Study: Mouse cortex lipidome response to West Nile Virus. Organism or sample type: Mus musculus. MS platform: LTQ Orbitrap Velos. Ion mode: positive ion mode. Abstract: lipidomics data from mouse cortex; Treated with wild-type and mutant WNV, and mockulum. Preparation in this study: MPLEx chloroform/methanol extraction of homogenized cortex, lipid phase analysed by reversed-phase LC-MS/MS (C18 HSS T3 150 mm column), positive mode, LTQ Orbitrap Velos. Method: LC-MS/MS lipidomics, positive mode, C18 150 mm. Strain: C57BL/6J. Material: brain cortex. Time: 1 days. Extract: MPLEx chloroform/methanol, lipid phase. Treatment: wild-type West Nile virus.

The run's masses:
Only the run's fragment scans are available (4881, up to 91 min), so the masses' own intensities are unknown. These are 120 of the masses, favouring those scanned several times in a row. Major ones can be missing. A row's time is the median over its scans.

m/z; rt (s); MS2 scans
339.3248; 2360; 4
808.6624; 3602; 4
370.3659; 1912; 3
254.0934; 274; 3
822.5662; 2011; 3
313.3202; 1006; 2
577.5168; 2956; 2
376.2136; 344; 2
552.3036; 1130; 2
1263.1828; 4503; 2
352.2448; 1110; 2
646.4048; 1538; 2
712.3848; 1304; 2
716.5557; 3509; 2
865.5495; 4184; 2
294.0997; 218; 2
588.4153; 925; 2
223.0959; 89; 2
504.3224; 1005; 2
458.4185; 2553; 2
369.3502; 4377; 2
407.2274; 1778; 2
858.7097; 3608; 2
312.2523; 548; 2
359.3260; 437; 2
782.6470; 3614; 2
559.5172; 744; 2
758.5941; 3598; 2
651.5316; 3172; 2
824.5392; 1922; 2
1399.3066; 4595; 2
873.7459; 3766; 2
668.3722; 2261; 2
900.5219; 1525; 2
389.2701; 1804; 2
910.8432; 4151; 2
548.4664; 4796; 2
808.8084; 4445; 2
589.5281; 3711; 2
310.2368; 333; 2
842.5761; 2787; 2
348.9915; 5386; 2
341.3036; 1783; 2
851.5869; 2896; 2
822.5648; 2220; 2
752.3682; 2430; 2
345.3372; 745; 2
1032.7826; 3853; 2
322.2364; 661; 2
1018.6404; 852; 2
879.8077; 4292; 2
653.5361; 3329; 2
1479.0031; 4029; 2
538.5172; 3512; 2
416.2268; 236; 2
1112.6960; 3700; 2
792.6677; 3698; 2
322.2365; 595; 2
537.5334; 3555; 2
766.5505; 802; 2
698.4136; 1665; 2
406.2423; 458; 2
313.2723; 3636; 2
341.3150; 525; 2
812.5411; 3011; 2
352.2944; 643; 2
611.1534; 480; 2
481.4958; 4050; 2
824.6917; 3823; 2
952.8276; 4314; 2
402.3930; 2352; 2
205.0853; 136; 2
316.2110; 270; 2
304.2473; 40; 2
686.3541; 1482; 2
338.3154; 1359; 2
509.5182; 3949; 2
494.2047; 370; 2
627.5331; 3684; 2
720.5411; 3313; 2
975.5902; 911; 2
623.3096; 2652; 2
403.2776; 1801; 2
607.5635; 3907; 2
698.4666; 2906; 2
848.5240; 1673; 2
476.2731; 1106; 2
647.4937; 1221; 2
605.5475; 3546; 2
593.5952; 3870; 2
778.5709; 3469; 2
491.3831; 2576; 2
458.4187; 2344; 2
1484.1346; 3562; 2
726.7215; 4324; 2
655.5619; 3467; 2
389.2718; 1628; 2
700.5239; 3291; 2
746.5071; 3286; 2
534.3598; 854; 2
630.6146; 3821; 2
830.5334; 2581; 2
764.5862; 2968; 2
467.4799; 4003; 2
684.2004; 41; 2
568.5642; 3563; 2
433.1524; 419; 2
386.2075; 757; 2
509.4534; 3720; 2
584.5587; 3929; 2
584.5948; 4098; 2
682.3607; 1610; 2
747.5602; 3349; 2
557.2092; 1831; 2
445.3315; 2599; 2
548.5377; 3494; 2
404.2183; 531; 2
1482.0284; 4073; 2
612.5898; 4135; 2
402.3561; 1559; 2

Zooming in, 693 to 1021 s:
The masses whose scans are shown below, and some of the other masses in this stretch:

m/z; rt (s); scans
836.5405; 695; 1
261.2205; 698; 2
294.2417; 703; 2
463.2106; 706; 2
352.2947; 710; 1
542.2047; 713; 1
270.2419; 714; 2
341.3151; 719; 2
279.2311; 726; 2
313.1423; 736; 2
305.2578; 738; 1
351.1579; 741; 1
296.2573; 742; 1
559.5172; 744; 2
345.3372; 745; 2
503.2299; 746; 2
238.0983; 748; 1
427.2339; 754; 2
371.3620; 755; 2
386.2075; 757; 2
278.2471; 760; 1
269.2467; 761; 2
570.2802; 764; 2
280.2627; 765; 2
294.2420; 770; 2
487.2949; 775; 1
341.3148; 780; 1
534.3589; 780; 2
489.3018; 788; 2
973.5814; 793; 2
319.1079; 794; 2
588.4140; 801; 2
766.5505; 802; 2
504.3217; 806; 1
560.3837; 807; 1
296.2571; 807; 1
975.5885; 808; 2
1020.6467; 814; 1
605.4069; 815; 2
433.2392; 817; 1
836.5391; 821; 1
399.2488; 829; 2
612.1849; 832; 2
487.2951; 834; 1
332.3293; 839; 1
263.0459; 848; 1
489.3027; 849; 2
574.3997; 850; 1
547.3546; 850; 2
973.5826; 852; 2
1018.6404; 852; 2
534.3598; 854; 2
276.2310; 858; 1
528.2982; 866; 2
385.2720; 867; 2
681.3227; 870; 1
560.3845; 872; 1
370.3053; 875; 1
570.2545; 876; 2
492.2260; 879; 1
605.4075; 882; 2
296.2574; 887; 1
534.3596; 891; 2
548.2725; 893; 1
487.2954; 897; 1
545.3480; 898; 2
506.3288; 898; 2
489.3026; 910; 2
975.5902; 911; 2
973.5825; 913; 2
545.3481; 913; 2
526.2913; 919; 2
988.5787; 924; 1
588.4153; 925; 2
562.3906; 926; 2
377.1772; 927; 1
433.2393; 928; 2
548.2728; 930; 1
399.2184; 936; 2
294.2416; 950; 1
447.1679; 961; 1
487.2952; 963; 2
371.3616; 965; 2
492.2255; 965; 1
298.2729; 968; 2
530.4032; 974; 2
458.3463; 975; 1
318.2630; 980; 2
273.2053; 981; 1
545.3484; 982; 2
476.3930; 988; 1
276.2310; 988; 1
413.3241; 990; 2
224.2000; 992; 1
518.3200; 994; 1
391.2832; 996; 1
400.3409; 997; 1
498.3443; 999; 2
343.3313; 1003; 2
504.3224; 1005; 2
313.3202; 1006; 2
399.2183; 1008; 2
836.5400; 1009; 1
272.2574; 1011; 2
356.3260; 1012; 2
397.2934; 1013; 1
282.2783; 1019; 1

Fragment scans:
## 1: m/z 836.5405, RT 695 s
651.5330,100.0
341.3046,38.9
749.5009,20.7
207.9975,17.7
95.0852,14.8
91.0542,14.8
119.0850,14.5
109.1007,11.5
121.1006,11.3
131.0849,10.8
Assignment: phosphatidylserine; PS 40:6; C46H78NO10P; [M+H]+. Sum composition; the individual chains are not resolved.
Peak assignments:
- 341.3046 = C21H41O3+
- 131.0849 = C10H11+
- 121.1006 = C9H13+
- 119.0850 = C9H11+
- 109.1007 = C8H13+
- 95.0852 = C7H11+
- 91.0542 = C7H7+

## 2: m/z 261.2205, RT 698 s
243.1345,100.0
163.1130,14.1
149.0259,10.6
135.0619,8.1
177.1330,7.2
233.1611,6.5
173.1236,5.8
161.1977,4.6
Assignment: Ion formula C18H29O+; adduct and structure open. A better scan would help confirm this. Some main peaks are unassigned, so the spectrum may be mixed.

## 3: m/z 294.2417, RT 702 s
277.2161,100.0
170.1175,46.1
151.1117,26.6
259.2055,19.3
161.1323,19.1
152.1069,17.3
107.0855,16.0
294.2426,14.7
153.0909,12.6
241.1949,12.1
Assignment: Ion formula C18H32NO2+; adduct and structure open. (p = 1.00).
Peak assignments:
- 294.2426 = C18H32NO2+ (precursor)
- 277.2161 = C18H29O2+ loss of NH3
- 259.2055 = C18H27O+ loss of H2O + NH3
- 241.1949 = C18H25+ loss of 2 H2O + NH3
- 170.1175 = C9H16NO2+
- 161.1323 = C12H17+
- 153.0909 = C9H13O2+
- 152.1069 = C9H14NO+
- 151.1117 = C10H15O+
- 107.0855 = C8H11+

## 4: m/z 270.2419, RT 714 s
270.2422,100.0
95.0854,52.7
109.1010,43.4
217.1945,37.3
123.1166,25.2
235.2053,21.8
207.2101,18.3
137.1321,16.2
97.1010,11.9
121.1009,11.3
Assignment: Ion formula C16H32NO2+; adduct and structure open. (p = 0.99).
Peak assignments:
- 270.2422 = C16H32NO2+ (precursor)
- 235.2053 = C16H27O+ loss of H2O + NH3
- 217.1945 = C16H25+ loss of 2 H2O + NH3
- 207.2101 = C15H27+ loss of CH5NO2
- 137.1321 = C10H17+
- 123.1166 = C9H15+
- 121.1009 = C9H13+
- 109.1010 = C8H13+
- 97.1010 = C7H13+
- 95.0854 = C7H11+

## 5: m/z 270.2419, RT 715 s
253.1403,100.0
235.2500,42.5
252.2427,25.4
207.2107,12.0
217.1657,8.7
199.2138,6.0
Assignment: Ion formula probably C16H32NO2+. Some main peaks are unassigned, so the spectrum may be mixed.

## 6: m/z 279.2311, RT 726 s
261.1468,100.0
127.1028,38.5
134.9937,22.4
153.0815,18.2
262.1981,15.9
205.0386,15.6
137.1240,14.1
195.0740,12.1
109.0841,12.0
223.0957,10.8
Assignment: Ion formula C18H31O2+; adduct and structure open. A better scan would help confirm this. Some main peaks are unassigned, so the spectrum may be mixed.

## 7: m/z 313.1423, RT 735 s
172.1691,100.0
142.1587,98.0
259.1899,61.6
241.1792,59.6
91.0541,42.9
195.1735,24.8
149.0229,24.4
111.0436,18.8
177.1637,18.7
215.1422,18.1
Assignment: Ion formula probably C19H21O4+. A better scan would help confirm this.

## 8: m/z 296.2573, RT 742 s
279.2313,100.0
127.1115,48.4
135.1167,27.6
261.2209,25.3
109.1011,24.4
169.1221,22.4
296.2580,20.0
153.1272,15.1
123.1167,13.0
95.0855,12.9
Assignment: Ion formula C18H34NO2+; adduct and structure open. (p = 0.98).
Peak assignments:
- 296.2580 = C18H34NO2+ (precursor)
- 279.2313 = C18H31O2+ loss of NH3
- 261.2209 = C18H29O+ loss of H2O + NH3
- 169.1221 = C10H17O2+
- 153.1272 = C10H17O+
- 135.1167 = C10H15+
- 127.1115 = C8H15O+
- 123.1167 = C9H15+
- 109.1011 = C8H13+
- 95.0855 = C7H11+

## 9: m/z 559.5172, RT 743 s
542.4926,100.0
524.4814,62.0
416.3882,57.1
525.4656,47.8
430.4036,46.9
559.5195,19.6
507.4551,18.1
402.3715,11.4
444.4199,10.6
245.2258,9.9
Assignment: Ion formula probably C36H67N2O2+. (p = 0.81).
Peak assignments:
- 559.5195 = C36H67N2O2+ (precursor)
- 542.4926 = C36H64NO2+ loss of NH3
- 524.4814 = C36H62NO+ loss of H2O + NH3
- 444.4199 = C30H54NO+
- 430.4036 = C29H52NO+
- 416.3882 = C28H50NO+
- 402.3715 = C27H48NO+
- 245.2258 = C18H29+

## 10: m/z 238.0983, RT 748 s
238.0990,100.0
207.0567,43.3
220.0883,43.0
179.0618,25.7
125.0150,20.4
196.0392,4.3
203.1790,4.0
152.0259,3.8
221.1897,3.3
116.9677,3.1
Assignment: [M+H]+ of C13H16ClNO: Ketamine, CNC1(c2ccccc2Cl)CCCCC1=O, or an isomer much like it. (p = 0.95). Class: Benzene and substituted derivatives.
Chance of each structure for C13H16ClNO [M+H]+:
- Ketamine, CNC1(c2ccccc2Cl)CCCCC1=O: 0.46
- not listed: 0.54
Peak assignments:
- 238.0990 = C13H17ClNO+ (precursor)
- 220.0883 = C13H15ClN+ loss of H2O
- 207.0567 = C12H12ClO+ loss of CH5N
- 179.0618 = C11H12Cl+ loss of C2H5NO
- 152.0259 = C8H7ClN+ loss of C5H10O
- 125.0150 = C7H6Cl+

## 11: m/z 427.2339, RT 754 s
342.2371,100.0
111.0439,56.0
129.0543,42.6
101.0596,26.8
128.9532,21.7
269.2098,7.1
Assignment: Fragments with one fitting formula: 129.0543 C6H9O3+, 111.0439 C6H7O2+, 101.0596 C5H9O2+. No confident formula. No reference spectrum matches.

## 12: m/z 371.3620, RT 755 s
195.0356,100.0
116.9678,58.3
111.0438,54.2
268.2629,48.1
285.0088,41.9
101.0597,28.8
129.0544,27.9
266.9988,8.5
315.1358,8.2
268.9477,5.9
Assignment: Ion formula probably C22H47N2O2+. A better scan would help confirm this. Some main peaks are unassigned, so the spectrum may be mixed.

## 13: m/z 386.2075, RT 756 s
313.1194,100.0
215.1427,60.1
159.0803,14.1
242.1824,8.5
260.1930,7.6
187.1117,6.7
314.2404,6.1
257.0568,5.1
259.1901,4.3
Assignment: Candidate ion formulas, none certain: C19H33NO5P+, score 0.63. Under C19H33NO5P+: peaks explained: 313.1194 C15H22O5P+, 257.0568 C11H14O5P+, 215.1427 C15H19O+, 187.1117 C13H15O+, 159.0803 C11H11O+. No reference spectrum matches.

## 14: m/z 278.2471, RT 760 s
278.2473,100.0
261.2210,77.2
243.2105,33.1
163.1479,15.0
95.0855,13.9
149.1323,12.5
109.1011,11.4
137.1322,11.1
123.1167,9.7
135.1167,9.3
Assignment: Ion formula C18H32NO+; adduct and structure open. (p = 0.98).
Peak assignments:
- 278.2473 = C18H32NO+ (precursor)
- 261.2210 = C18H29O+ loss of NH3
- 243.2105 = C18H27+ loss of H2O + NH3
- 163.1479 = C12H19+
- 149.1323 = C11H17+
- 137.1322 = C10H17+
- 135.1167 = C10H15+
- 123.1167 = C9H15+
- 109.1011 = C8H13+
- 95.0855 = C7H11+

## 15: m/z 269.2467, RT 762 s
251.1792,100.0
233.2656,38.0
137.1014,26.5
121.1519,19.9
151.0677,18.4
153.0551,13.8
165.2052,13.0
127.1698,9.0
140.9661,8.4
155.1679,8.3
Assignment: Ion formula C17H33O2+; adduct and structure open. A better scan would help confirm this. Some main peaks are unassigned, so the spectrum may be mixed.

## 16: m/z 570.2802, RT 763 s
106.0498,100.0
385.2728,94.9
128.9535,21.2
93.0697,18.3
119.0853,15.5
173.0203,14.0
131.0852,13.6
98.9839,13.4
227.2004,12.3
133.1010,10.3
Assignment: LPS 22:6, C28H44NO9P, [M+H]+ (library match). Class: lysophosphatidylserine.
Peak assignments:
- 385.2728 = C25H37O3+
- 173.0203 = C3H10O6P+
- 133.1010 = C10H13+
- 131.0852 = C10H11+
- 119.0853 = C9H11+
- 106.0498 = C3H8NO3+
- 98.9839 = H4O4P+
- 93.0697 = C7H9+

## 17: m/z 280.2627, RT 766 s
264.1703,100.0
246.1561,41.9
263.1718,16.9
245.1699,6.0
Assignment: Ion formula C18H34NO+; adduct and structure open. A better scan would help confirm this. Some main peaks are unassigned, so the spectrum may be mixed.

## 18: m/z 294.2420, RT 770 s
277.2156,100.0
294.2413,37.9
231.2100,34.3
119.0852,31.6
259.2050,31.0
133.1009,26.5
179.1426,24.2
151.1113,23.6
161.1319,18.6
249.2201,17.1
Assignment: Ion formula C18H32NO2+; adduct and structure open. (p = 1.00).
Peak assignments:
- 294.2413 = C18H32NO2+ (precursor)
- 277.2156 = C18H29O2+ loss of NH3
- 259.2050 = C18H27O+ loss of H2O + NH3
- 249.2201 = C17H29O+ loss of CH3NO
- 231.2100 = C17H27+ loss of CH5NO2
- 179.1426 = C12H19O+
- 161.1319 = C12H17+
- 151.1113 = C10H15O+
- 133.1009 = C10H13+
- 119.0852 = C9H11+

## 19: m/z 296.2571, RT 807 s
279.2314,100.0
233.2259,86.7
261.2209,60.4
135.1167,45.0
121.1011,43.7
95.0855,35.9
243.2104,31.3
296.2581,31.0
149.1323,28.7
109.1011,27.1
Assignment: Ion formula C18H34NO2+; adduct and structure open. (p = 1.00).
Peak assignments:
- 296.2581 = C18H34NO2+ (precursor)
- 279.2314 = C18H31O2+ loss of NH3
- 261.2209 = C18H29O+ loss of H2O + NH3
- 243.2104 = C18H27+ loss of 2 H2O + NH3
- 233.2259 = C17H29+ loss of CH5NO2
- 149.1323 = C11H17+
- 135.1167 = C10H15+
- 121.1011 = C9H13+
- 109.1011 = C8H13+
- 95.0855 = C7H11+

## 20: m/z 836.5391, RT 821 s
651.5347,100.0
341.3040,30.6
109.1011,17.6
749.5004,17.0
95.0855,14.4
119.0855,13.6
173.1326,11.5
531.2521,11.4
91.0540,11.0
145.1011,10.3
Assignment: Fragments are those of a phosphatidylserine. Mass fits PS 40:6, C46H78NO10P, as [M+H]+. Only the total of carbons and double bonds is known.
Peak assignments:
- 651.5347 = C43H71O4+
- 341.3040 = C21H41O3+
- 173.1326 = C13H17+
- 145.1011 = C11H13+
- 119.0855 = C9H11+
- 109.1011 = C8H13+
- 95.0855 = C7H11+
- 91.0540 = C7H7+

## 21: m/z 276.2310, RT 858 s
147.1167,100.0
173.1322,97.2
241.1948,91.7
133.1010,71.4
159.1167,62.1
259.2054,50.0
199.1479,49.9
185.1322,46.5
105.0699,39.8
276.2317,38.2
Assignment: Ion formula C18H30NO+; adduct and structure open. (p = 0.99).
Peak assignments:
- 276.2317 = C18H30NO+ (precursor)
- 259.2054 = C18H27O+ loss of NH3
- 241.1948 = C18H25+ loss of H2O + NH3
- 199.1479 = C15H19+
- 173.1322 = C13H17+
- 159.1167 = C12H15+
- 147.1167 = C11H15+
- 133.1010 = C10H13+
- 105.0699 = C8H9+

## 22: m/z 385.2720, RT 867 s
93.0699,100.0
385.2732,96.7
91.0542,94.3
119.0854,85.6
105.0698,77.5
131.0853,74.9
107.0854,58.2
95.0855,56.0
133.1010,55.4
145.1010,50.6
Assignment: Ion formula C25H37O3+; adduct and structure open. (p = 1.00).
Peak assignments:
- 385.2732 = C25H37O3+ (precursor)
- 145.1010 = C11H13+
- 133.1010 = C10H13+
- 131.0853 = C10H11+
- 119.0854 = C9H11+
- 107.0854 = C8H11+
- 105.0698 = C8H9+
- 95.0855 = C7H11+
- 93.0699 = C7H9+
- 91.0542 = C7H7+

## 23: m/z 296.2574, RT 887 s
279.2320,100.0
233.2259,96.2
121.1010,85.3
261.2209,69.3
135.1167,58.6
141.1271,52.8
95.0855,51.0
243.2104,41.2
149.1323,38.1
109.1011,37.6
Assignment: Ion formula C18H34NO2+; adduct and structure open. (p = 1.00).
Peak assignments:
- 279.2320 = C18H31O2+ loss of NH3
- 261.2209 = C18H29O+ loss of H2O + NH3
- 243.2104 = C18H27+ loss of 2 H2O + NH3
- 233.2259 = C17H29+ loss of CH5NO2
- 149.1323 = C11H17+
- 141.1271 = C9H17O+
- 135.1167 = C10H15+
- 121.1010 = C9H13+
- 109.1011 = C8H13+
- 95.0855 = C7H11+

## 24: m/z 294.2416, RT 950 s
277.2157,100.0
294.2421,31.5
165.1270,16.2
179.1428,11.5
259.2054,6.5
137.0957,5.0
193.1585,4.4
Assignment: Ion formula C18H32NO2+; adduct and structure open. (p = 1.00).
Peak assignments:
- 294.2421 = C18H32NO2+ (precursor)
- 277.2157 = C18H29O2+ loss of NH3
- 259.2054 = C18H27O+ loss of H2O + NH3
- 193.1585 = C13H21O+
- 179.1428 = C12H19O+
- 165.1270 = C11H17O+
- 137.0957 = C9H13O+

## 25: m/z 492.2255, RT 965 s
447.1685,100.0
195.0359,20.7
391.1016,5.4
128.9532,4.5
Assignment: Losses from the precursor: C2H7N to 447.1685. Candidate ion formulas, none certain: C22H40NO7P2+, score 0.11. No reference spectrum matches.

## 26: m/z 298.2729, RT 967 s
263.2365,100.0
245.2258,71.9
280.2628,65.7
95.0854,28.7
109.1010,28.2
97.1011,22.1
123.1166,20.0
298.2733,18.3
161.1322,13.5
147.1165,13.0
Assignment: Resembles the [M+H]+ spectrum of FA 18:2 (m/z 281.2475); the precursor differs by +H3N. That gives C18H36NO2+. The scaffold is a hypothesis.
Peak assignments:
- 298.2733 = C18H36NO2+ (precursor)
- 280.2628 = C18H34NO+ loss of H2O
- 263.2365 = C18H31O+ loss of H2O + NH3
- 245.2258 = C18H29+ loss of 2 H2O + NH3
- 161.1322 = C12H17+
- 147.1165 = C11H15+
- 123.1166 = C9H15+
- 109.1010 = C8H13+
- 97.1011 = C7H13+
- 95.0854 = C7H11+

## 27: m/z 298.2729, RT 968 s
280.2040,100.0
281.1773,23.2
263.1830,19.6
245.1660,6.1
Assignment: Ion formula probably C18H36NO2+. Some main peaks are unassigned, so the spectrum may be mixed.

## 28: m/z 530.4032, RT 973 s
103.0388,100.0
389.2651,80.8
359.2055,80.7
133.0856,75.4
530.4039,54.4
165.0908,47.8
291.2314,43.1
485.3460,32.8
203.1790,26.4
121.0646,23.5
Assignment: Likely formula C29H52O7 ([M+NH4]+, ion C29H56NO7+). (p = 0.71).
Chance of each structure for C29H52O7 [M+NH4]+:
- CCCCCCCCCc1ccc(OCCOCCOCCOCCOCCOCCOCC)cc1: 0.07
- CCCCCCCCCCCc1ccc(OCCOCCOCCOCCOCCOCCO)cc1 (in silico): 0.03
- CC(C)OCCOCCOCCOCCOCCOCCOc1ccc(C(C)(C)CC(C)(C)C)cc1 (in silico): 0.03
- not listed: 0.87
Peak assignments:
- 530.4039 = C29H56NO7+ (precursor)
- 485.3460 = C27H49O7+ loss of C2H7N
- 359.2055 = C18H31O7+
- 291.2314 = C19H31O2+
- 203.1790 = C15H23+
- 165.0908 = C10H13O2+
- 121.0646 = C8H9O+
- 103.0388 = C4H7O3+

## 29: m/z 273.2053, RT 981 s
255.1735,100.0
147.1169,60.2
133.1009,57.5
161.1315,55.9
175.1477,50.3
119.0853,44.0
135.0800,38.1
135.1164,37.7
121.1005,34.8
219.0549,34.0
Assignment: Ion formula probably C15H29O4+. (p = 0.60).
Peak assignments:
- 175.1477 = C13H19+
- 161.1315 = C12H17+
- 147.1169 = C11H15+
- 135.1164 = C10H15+
- 135.0800 = C9H11O+
- 133.1009 = C10H13+
- 121.1005 = C9H13+
- 119.0853 = C9H11+

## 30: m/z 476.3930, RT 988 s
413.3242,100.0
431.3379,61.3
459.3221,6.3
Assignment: Losses from the precursor: C2H7N to 431.3379. Candidate ion formulas, none certain: C26H54NO6+, score 0.81. Under C26H54NO6+: peaks explained: 431.3379 C24H47O6+, 413.3242 C24H45O5+. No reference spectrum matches.

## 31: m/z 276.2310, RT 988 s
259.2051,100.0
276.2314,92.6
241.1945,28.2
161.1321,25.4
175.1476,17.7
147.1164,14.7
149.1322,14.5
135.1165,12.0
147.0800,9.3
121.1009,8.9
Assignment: Ion formula C18H30NO+; adduct and structure open. (p = 0.98).
Peak assignments:
- 276.2314 = C18H30NO+ (precursor)
- 259.2051 = C18H27O+ loss of NH3
- 241.1945 = C18H25+ loss of H2O + NH3
- 175.1476 = C13H19+
- 161.1321 = C12H17+
- 149.1322 = C11H17+
- 147.1164 = C11H15+
- 147.0800 = C10H11O+
- 135.1165 = C10H15+
- 121.1009 = C9H13+

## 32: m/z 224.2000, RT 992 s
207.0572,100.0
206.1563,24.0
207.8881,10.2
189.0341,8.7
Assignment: Ion formula probably C14H26NO+. Some main peaks are unassigned, so the spectrum may be mixed.

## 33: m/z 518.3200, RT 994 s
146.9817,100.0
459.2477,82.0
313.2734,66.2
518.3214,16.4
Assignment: A weak lead: LPC 16:0, C24H50NO7P, [M+Na]+. (p = 0.64).
Peak assignments:
- 518.3214 = C24H50NNaO7P+ (precursor)
- 459.2477 = C21H41NaO7P+ loss of C3H9N
- 313.2734 = C19H37O3+
- 146.9817 = C2H5NaO4P+

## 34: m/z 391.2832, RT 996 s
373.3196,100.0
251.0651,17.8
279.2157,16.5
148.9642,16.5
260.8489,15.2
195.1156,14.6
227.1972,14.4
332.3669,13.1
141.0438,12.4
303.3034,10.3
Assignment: Ion formula C24H39O4+; adduct and structure open. A better scan would help confirm this. Some main peaks are unassigned, so the spectrum may be mixed.

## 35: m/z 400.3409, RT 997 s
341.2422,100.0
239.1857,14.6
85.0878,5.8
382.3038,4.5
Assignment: Ion formula C23H46NO4+; adduct and structure open. Some main peaks are unassigned, so the spectrum may be mixed.

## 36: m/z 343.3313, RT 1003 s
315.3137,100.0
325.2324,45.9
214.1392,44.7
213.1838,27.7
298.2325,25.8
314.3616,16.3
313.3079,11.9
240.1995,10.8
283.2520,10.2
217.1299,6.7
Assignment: Ion formula probably C20H43N2O2+. A better scan would help confirm this.

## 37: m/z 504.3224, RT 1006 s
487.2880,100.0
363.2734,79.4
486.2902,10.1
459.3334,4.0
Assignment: Ion formula probably C29H47NO4P+. A better scan would help confirm this.

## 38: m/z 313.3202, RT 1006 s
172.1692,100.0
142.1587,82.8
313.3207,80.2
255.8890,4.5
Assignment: Likely formula C19H40N2O ([M+H]+, ion C19H41N2O+). (p = 1.00). Class: Carboxylic acids and derivatives.
Chance of each structure for C19H40N2O [M+H]+:
- CCCCCCCCNCCC(=O)NCCCCCCCC (in silico): 0.10
- not listed: 0.90
Peak assignments:
- 313.3207 = C19H41N2O+ (precursor)
- 172.1692 = C10H22NO+
- 142.1587 = C9H20N+

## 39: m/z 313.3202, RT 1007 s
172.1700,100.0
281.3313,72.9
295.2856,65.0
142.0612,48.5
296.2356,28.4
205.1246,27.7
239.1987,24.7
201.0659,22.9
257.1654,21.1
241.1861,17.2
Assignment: Ion formula probably C19H41N2O+. Some main peaks are unassigned, so the spectrum may be mixed.

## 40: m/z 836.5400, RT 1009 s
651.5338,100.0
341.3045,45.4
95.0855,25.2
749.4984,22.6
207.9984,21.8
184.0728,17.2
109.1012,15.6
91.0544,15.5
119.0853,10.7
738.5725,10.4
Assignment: Lipid: PS 40:6 (C46H78NO10P, [M+H]+).
Peak assignments:
- 341.3045 = C21H41O3+
- 119.0853 = C9H11+
- 109.1012 = C8H13+
- 95.0855 = C7H11+
- 91.0544 = C7H7+

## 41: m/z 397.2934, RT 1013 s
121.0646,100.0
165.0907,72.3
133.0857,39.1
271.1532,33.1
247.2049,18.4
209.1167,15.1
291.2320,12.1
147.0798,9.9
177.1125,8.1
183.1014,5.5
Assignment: Tentatively nonoxynol 4, CCCCCCCCCc1ccc(OCCOCCOCCOCCO)cc1 or a related isomer (C23H40O5, [M+H]+). (p = 0.50).
Chance of each structure for C23H40O5 [M+H]+:
- nonoxynol 4, CCCCCCCCCc1ccc(OCCOCCOCCOCCO)cc1: 0.08
- CCCCCCC(C)(C)c1ccc(OCCOCCOCCOCCO)cc1: 0.06
- not listed: 0.86
Peak assignments:
- 291.2320 = C19H31O2+
- 271.1532 = C14H23O5+
- 247.2049 = C17H27O+
- 209.1167 = C12H17O3+
- 183.1014 = C10H15O3+
- 165.0907 = C10H13O2+
- 147.0798 = C10H11O+
- 121.0646 = C8H9O+

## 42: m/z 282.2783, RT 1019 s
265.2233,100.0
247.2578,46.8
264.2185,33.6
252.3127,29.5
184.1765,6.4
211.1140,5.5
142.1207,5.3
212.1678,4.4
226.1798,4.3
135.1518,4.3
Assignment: Ion formula probably C18H36NO+. Some main peaks are unassigned, so the spectrum may be mixed.

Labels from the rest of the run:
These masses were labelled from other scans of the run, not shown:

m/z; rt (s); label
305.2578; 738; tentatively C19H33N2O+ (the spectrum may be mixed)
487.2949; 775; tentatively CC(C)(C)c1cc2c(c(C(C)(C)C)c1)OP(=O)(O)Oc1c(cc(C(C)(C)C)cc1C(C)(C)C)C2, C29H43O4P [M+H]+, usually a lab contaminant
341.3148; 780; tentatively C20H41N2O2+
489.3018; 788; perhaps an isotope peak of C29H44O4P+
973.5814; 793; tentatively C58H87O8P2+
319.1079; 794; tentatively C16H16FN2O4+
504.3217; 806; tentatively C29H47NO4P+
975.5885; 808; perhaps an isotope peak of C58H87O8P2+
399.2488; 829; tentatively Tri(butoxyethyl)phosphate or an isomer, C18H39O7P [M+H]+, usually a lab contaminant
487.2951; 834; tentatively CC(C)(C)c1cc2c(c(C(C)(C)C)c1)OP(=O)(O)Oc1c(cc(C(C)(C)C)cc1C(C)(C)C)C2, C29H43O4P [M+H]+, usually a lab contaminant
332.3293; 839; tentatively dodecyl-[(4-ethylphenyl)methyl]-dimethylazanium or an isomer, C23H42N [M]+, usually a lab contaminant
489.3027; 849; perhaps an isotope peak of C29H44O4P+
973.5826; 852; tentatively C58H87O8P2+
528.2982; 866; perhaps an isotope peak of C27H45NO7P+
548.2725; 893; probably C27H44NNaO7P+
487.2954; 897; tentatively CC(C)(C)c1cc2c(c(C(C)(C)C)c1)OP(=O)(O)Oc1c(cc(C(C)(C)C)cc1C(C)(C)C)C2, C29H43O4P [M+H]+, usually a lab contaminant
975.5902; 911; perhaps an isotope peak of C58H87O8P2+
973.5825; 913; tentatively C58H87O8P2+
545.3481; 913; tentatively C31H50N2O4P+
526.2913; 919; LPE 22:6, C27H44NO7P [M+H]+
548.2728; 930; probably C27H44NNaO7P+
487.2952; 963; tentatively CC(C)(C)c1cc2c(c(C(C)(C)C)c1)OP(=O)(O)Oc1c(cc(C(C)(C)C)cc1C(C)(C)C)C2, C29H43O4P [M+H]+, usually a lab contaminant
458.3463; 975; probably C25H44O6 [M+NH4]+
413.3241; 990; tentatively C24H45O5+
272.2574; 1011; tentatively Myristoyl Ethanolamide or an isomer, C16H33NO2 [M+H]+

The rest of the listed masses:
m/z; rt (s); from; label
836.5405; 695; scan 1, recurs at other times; PS 40:6, C46H78NO10P [M+H]+ (perhaps background, or a peak's tail)
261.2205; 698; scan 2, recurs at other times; probably C18H29O+ (the spectrum may be mixed) (perhaps background, or a peak's tail)
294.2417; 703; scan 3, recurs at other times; C18H32NO2+ (perhaps background, or a peak's tail)
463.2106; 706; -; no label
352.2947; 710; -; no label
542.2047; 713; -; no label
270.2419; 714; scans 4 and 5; C16H32NO2+
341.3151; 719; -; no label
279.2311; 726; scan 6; probably C18H31O2+ (the spectrum may be mixed)
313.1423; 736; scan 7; tentatively C19H21O4+
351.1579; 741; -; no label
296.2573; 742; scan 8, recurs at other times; C18H34NO2+ (perhaps background, or a peak's tail)
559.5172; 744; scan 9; tentatively C36H67N2O2+
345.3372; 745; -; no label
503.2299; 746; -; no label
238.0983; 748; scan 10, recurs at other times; Ketamine or an isomer, C13H16ClNO [M+H]+ (perhaps background, or a peak's tail)
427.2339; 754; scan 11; no label
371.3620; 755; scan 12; tentatively C22H47N2O2+ (the spectrum may be mixed)
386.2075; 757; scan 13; no label
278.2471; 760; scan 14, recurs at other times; C18H32NO+ (perhaps background, or a peak's tail)
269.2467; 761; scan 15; probably C17H33O2+ (the spectrum may be mixed)
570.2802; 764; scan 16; putatively LPS 22:6, C28H44NO9P [M+H]+
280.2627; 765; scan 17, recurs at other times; probably C18H34NO+ (the spectrum may be mixed) (perhaps background, or a peak's tail)
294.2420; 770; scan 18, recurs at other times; C18H32NO2+ (perhaps background, or a peak's tail)
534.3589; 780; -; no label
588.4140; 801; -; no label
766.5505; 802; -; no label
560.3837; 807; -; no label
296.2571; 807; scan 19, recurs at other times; C18H34NO2+ (perhaps background, or a peak's tail)
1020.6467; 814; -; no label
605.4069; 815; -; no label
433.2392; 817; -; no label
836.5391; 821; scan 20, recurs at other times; PS 40:6, C46H78NO10P [M+H]+ (perhaps background, or a peak's tail)
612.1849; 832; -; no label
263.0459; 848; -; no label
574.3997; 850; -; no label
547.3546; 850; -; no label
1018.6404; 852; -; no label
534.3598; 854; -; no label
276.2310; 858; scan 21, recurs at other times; C18H30NO+ (perhaps background, or a peak's tail)
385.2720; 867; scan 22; C25H37O3+
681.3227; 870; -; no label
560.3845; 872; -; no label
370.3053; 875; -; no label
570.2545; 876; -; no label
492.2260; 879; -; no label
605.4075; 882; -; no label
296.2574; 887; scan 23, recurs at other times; C18H34NO2+ (perhaps background, or a peak's tail)
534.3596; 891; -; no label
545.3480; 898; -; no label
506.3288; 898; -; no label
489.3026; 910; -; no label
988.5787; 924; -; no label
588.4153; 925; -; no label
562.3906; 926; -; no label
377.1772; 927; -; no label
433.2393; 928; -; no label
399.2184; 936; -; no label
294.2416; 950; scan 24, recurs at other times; C18H32NO2+ (perhaps background, or a peak's tail)
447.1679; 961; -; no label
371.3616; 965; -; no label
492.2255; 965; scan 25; no label
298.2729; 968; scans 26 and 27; C18H36NO2+
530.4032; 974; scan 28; probably C29H52O7 [M+NH4]+
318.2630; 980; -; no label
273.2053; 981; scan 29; tentatively C15H29O4+
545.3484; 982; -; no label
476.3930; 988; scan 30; no label
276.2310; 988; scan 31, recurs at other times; C18H30NO+ (perhaps background, or a peak's tail)
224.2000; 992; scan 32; tentatively C14H26NO+ (the spectrum may be mixed)
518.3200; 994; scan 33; tentatively LPC 16:0, C24H50NO7P [M+Na]+
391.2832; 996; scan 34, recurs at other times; probably C24H39O4+ (the spectrum may be mixed) (perhaps background, or a peak's tail)
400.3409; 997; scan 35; probably C23H46NO4+ (the spectrum may be mixed)
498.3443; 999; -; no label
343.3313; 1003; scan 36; tentatively C20H43N2O2+
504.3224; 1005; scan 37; tentatively C29H47NO4P+
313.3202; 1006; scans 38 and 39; probably C19H40N2O [M+H]+
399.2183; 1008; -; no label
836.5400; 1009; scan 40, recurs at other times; PS 40:6, C46H78NO10P [M+H]+ (perhaps background, or a peak's tail)
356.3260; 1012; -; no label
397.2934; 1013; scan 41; tentatively nonoxynol 4 or an isomer, C23H40O5 [M+H]+, usually a lab contaminant
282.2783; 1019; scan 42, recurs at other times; tentatively C18H36NO+ (the spectrum may be mixed) (perhaps background, or a peak's tail)